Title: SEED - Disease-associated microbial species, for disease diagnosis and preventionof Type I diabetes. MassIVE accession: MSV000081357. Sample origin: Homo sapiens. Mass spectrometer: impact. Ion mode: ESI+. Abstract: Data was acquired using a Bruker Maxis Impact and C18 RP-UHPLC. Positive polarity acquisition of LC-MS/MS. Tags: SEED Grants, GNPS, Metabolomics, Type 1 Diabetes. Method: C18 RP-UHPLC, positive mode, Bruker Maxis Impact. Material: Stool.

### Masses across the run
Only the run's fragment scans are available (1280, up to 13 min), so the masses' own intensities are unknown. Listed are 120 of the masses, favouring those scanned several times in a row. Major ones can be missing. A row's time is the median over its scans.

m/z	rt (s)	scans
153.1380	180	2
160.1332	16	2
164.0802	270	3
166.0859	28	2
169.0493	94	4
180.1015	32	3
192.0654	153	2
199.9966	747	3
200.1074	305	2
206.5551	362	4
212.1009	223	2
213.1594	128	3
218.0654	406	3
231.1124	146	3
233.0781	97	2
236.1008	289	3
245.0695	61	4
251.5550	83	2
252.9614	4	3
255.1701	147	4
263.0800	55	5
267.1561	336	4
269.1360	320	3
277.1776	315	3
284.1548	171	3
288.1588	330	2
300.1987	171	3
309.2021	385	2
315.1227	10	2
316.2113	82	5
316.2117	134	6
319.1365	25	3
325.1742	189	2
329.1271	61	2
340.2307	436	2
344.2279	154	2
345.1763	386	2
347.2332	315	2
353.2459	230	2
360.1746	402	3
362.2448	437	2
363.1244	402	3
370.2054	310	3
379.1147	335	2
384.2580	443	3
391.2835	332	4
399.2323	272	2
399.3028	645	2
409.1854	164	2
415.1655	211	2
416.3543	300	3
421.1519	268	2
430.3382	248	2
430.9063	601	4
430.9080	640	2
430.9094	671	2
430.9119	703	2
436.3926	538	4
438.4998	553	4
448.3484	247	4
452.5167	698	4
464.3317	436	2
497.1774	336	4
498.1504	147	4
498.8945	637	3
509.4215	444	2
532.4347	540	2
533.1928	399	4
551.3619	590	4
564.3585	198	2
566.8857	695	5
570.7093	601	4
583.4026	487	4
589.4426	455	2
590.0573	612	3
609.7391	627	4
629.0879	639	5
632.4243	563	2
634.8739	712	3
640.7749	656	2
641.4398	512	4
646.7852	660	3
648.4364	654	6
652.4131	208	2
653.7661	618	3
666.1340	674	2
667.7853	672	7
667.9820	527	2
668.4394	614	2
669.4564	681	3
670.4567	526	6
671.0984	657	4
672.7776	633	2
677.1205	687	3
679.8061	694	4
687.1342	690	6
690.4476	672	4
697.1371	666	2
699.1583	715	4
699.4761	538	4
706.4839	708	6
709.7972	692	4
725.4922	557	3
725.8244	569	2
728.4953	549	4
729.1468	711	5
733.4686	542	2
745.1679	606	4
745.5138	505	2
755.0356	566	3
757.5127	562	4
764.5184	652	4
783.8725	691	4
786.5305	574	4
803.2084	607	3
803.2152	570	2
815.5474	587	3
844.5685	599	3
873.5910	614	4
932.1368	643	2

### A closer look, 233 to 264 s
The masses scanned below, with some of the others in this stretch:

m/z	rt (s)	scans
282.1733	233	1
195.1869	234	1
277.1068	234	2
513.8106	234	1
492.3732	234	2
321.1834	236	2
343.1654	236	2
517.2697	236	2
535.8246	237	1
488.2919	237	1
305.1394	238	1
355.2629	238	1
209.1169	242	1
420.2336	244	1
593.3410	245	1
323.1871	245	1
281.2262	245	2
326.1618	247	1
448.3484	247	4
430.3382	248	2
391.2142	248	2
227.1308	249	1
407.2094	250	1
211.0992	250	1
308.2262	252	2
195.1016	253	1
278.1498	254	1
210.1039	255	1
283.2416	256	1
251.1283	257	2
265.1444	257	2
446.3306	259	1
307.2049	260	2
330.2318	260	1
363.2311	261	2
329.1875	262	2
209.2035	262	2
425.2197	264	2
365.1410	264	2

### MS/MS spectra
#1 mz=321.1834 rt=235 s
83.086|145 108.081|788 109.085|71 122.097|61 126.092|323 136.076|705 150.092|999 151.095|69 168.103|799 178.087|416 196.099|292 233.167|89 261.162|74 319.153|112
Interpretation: Ion C17H25N2O4+, likely [M+H]+ of C17H24N2O4; structure open. This scan alone may not settle the call.
Peak assignments: 83.086 C6H11+; 108.081 C7H10N+; 122.097 C8H12N+ (loss of C9H13NO4); 126.092 C7H12NO+ (loss of C10H13NO3); 136.076 C8H10NO+ (loss of C9H15NO3); 150.092 C9H12NO+ (loss of C8H13NO3); 168.103 C9H14NO2+ (loss of C8H11NO2); 178.087 C10H12NO2+ (loss of C7H13NO2)

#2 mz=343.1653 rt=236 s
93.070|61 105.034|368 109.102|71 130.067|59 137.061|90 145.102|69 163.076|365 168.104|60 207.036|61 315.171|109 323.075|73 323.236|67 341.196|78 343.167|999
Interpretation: Elutes with scan 1, and the two masses fit one molecule, C17H24N2O4, as [M+H]+ there and [M+Na]+ here. Without that clue: Ion C19H23N2O4+, likely [M+H]+ of C19H22N2O4; structure open.
Peak assignments: 93.070 C7H9+; 105.034 C7H5O+; 109.102 C8H13+; 137.061 C8H9O2+; 145.102 C11H13+ (loss of C8H10N2O4); 163.076 C10H11O2+ (loss of C9H12N2O2); 315.171 C18H23N2O3+ (loss of CO); 343.167 precursor

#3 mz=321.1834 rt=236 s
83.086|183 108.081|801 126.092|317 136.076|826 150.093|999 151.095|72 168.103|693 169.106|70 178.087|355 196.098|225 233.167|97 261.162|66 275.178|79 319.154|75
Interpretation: Ion C17H25N2O4+, likely [M+H]+ of C17H24N2O4; structure open. This scan alone may not settle the call.
Peak assignments: 83.086 C6H11+; 108.081 C7H10N+; 126.092 C7H12NO+ (loss of C10H13NO3); 136.076 C8H10NO+ (loss of C9H15NO3); 150.093 C9H12NO+ (loss of C8H13NO3); 168.103 C9H14NO2+ (loss of C8H11NO2); 178.087 C10H12NO2+ (loss of C7H13NO2); 196.098 C10H14NO3+ (loss of C7H11NO)

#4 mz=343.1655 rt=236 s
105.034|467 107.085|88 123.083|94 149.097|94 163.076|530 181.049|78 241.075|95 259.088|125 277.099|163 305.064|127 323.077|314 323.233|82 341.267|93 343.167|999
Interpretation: Elutes with scan 1, and the two masses fit one molecule, C17H24N2O4, as [M+H]+ there and [M+Na]+ here. From this scan alone: Ion C19H23N2O4+, likely [M+H]+ of C19H22N2O4; structure open.
Peak assignments: 105.034 C7H5O+; 107.085 C8H11+; 149.097 C10H13O+ (loss of C9H10N2O3); 163.076 C10H11O2+ (loss of C9H12N2O2); 181.049 C9H9O4+ (loss of C10H14N2); 241.075 C17H9N2+; 259.088 C17H11N2O+; 277.099 C17H13N2O2+; 343.167 precursor

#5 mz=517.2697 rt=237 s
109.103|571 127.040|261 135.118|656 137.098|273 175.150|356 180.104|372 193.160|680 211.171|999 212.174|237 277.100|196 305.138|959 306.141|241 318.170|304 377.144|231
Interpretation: Ion formula probably C25H41O11+.

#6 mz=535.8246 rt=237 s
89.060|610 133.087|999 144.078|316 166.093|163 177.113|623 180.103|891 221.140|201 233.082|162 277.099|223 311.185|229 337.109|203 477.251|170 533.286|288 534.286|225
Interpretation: Small ions: 89.060 C4H9O2+. No formula scored well. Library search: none.

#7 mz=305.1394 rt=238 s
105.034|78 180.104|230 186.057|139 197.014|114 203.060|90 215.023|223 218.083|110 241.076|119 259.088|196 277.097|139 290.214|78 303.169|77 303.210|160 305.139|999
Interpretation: Formula candidates: C17H22ClN2O+, score 0.08. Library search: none.

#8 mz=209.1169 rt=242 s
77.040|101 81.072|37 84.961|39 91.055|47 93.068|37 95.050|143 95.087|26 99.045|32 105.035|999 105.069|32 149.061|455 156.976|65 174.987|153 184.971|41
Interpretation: Ion C12H17O3+, likely [M+H]+ of C12H16O3; structure open. This scan alone may not settle the call.
Peak assignments: 77.040 C6H5+ (loss of C6H12O3); 91.055 C7H7+ (loss of C5H10O3); 95.050 C6H7O+ (loss of C6H10O2); 105.035 C7H5O+ (loss of C5H12O2); 149.061 C9H9O2+ (loss of C3H8O)
Candidates for C12H16O3 [M+H]+, with the chance of each: 2-propoxyethyl benzoate, CCCOCCOC(=O)c1ccccc1, p=44%; 2-propan-2-yloxyethyl benzoate, CC(C)OCCOC(=O)c1ccccc1, p=15%; something else, p=41%

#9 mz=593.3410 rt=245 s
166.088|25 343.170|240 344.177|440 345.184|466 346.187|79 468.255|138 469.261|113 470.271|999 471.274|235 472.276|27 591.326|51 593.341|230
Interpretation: Ion C33H45N4O6+, likely [M+H]+ of C33H44N4O6; structure open. Likely class: Tetrapyrroles and derivatives.
Peak assignments: 343.170 C24H23O2+; 345.184 C24H25O2+; 468.255 C31H34NO3+; 469.261 C28H37O6+ (loss of C5H8N4); 470.271 C31H36NO3+ (loss of C2H9N3O3)
Candidates for C33H44N4O6 [M+H]+, with the chance of each: Urobilinogen, CCC1=C(C)C(Cc2[nH]c(Cc3[nH]c(CC4NC(=O)C(C)=C4CC)c(C)c3CCC(=O)O)c(CCC(=O)O)c2C)NC1=O, p=49%; CCC1=C(C)C(Cc2[nH]c(Cc3[nH]c(CC4NC(=O)C(CC)=C4C)c(C)c3CCC(=O)O)c(CCC(=O)O)c2C)NC1=O, p=3%; CCC=C(C)C(Cc1[nH]c(C=C2N=C(CC3NC(=O)C(C)=C3CC)C(C)=C2CCC(=O)O)c(CCC(=O)O)c1C)NC=O, p=3%; something else, p=45%

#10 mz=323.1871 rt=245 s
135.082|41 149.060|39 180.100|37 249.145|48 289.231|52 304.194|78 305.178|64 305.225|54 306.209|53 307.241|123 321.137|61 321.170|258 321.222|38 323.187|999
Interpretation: Losses from the precursor: H2O to 305.178. No formula scored well. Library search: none.

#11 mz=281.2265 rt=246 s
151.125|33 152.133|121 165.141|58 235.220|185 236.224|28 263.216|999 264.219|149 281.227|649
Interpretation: Losses from the precursor: H2O to 263.216, CH2O2 to 235.220. No formula scored well. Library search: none.

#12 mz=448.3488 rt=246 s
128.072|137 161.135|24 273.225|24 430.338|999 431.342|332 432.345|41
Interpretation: Ion formula probably C26H46N3O3+. This scan alone may not settle the call.
Peak assignments: 128.072 C6H10NO2+; 430.338 C26H44N3O2+ (loss of H2O)

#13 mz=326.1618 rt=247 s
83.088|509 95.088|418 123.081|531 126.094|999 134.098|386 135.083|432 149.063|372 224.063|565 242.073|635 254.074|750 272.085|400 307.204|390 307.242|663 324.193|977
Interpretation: Losses from the precursor: C8H13NO5 to 123.081. No formula scored well. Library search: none.

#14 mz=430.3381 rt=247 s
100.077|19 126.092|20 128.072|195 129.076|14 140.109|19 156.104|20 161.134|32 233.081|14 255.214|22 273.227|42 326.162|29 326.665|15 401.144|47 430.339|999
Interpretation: Small ions: 128.072 C6H10NO2+. No formula scored well. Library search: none.

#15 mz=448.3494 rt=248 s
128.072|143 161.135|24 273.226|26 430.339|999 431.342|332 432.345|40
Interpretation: Ion formula probably C26H46N3O3+. This scan alone may not settle the call.
Peak assignments: 128.072 C6H10NO2+; 430.339 C26H44N3O2+ (loss of H2O)

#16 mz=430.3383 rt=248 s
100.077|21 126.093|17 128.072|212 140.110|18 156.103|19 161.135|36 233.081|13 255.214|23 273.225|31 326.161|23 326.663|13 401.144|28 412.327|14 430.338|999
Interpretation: Small ions: 126.093 C7H12NO+, 100.077 C5H10NO+. No formula scored well. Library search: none.

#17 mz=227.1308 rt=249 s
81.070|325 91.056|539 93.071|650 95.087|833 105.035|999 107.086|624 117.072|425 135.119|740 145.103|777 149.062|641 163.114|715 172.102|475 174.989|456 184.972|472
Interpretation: The ion is C12H19O4+. This scan alone may not settle the call. Some main peaks are unassigned, so the spectrum may be mixed.

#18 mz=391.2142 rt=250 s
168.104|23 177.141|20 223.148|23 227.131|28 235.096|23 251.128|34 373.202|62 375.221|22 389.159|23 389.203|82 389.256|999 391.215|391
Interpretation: Ion formula probably C20H32NaO6+. This scan alone may not settle the call. Some main peaks are unassigned, so the spectrum may be mixed.

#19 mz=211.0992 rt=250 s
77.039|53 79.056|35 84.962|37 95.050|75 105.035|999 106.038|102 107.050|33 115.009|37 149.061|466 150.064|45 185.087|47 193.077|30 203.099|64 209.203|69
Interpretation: Ion formula probably C11H15O4+. This scan alone may not settle the call. Some main peaks are unassigned, so the spectrum may be mixed.

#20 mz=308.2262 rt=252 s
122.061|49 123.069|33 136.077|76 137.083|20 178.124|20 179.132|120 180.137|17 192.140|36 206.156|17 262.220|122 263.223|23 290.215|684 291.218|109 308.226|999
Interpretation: Losses from the precursor: H2O to 290.215, CH2O2 to 262.220. Formula candidates: C15H34NO3S+, score 0.19. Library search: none.

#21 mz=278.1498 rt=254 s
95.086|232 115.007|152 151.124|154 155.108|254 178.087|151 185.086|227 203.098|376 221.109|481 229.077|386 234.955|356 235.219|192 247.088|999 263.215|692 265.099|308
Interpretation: Small ions: 95.086 C7H11+. No formula scored well. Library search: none.

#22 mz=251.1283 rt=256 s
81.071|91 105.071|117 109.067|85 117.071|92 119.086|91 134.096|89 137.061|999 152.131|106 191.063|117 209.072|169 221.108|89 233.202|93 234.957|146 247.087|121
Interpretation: Ion formula probably C14H19O4+. This scan alone may not settle the call.
Peak assignments: 81.071 C6H9+ (loss of C8H10O4); 117.071 C9H9+ (loss of C5H10O4); 119.086 C9H11+ (loss of C5H8O4); 137.061 C8H9O2+ (loss of C6H10O2)

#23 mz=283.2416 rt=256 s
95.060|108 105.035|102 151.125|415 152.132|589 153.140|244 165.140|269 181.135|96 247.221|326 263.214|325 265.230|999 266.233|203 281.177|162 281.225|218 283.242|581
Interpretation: Losses from the precursor: H2O to 265.230, 2 H2O to 247.221. Small ions: 165.140 C10H17N2+. No formula scored well. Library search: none.

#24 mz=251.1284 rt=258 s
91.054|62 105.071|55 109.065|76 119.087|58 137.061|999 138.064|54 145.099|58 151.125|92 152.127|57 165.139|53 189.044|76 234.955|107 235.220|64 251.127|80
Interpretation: Ion formula probably C14H19O4+. This scan alone may not settle the call. Some main peaks are unassigned, so the spectrum may be mixed.

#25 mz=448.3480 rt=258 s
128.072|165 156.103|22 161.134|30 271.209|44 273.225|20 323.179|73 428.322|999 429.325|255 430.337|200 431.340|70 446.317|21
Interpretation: The ion is C27H46NO4+. Some main peaks are unassigned, so the spectrum may be mixed.

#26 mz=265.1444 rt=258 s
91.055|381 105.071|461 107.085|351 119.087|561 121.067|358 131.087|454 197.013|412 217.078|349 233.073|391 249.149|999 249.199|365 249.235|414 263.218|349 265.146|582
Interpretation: Losses from the precursor: C6H10O4 to 119.087. No formula scored well. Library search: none.

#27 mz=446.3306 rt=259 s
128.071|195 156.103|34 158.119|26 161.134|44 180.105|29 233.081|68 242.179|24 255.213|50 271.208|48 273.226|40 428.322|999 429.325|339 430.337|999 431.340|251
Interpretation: The ion is C27H44NO4+. This scan alone may not settle the call.

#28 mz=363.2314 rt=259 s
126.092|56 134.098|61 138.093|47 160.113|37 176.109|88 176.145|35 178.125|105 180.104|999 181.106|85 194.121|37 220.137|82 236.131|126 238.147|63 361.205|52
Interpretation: Formula candidates: C17H35N2O4S+, score 0.12. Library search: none.

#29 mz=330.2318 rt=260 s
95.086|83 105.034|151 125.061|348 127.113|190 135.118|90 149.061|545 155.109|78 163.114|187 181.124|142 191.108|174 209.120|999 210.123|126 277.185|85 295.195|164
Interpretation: Ion formula probably C17H32NO5+. This scan alone may not settle the call.

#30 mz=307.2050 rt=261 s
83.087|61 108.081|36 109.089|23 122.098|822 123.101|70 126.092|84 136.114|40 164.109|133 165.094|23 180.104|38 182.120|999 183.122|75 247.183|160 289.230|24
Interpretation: Ion formula probably C17H27N2O3+. This ion alone may not settle the call. Some main peaks are unassigned, so the spectrum may be mixed.

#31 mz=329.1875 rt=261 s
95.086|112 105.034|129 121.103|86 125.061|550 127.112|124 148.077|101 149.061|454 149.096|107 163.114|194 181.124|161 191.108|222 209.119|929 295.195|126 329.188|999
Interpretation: Small ions: 121.103 C9H13+, 95.086 C7H11+. No formula scored well. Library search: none.

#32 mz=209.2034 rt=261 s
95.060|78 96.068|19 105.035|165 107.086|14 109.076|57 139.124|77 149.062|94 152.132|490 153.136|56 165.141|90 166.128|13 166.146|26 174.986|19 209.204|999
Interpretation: Small ions: 139.124 C8H15N2+, 109.076 C6H9N2+. No formula scored well. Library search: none.

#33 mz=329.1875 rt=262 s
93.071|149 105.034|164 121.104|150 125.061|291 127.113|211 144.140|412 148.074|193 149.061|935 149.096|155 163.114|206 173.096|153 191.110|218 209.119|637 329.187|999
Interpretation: Small ions: 93.071 C7H9+. No formula scored well. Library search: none.

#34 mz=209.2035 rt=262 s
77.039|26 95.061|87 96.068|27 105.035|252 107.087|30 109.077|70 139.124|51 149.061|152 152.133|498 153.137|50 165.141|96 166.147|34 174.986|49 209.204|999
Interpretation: Small ions: 139.124 C8H15N2+, 109.077 C6H9N2+, 107.087 C8H11+, 95.061 C5H7N2+. No formula scored well. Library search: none.

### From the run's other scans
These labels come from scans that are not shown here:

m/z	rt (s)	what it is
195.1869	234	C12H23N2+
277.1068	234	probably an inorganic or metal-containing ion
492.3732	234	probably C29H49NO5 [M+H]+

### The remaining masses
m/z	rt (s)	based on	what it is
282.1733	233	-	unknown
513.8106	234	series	likely an ethoxylated polymer, in a series 44.026 Da apart in neutral mass
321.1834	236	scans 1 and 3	probably C17H24N2O4 [M+H]+
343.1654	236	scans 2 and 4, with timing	probably C19H22N2O4 [M+H]+, though it may just be [M+Na]+ of the molecule that gives 321.1834 (C17H24N2O4)
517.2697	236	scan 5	tentatively C25H41O11+
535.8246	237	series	likely an ethoxylated polymer, in a series 44.026 Da apart in neutral mass
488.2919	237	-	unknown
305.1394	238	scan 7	unknown
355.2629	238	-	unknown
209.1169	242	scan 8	probably C12H16O3 [M+H]+
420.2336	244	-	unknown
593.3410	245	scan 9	probably C33H44N4O6 [M+H]+
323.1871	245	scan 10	unknown
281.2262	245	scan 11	unknown
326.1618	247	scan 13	unknown
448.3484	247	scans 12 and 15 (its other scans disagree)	tentatively C26H46N3O3+
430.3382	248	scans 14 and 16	unknown
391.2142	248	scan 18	tentatively C20H32NaO6+ (the spectrum may be mixed)
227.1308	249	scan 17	probably C12H19O4+ (the spectrum may be mixed)
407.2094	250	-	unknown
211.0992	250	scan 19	tentatively C11H15O4+ (the spectrum may be mixed)
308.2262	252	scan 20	unknown
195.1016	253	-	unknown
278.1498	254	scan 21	unknown
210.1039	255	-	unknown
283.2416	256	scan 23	unknown
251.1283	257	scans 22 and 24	tentatively C14H19O4+
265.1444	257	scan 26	unknown
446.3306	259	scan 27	probably C27H44NO4+
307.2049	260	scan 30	tentatively C17H27N2O3+ (the spectrum may be mixed)
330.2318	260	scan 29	tentatively C17H32NO5+
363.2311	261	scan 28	unknown
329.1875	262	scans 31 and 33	unknown
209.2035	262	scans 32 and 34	unknown
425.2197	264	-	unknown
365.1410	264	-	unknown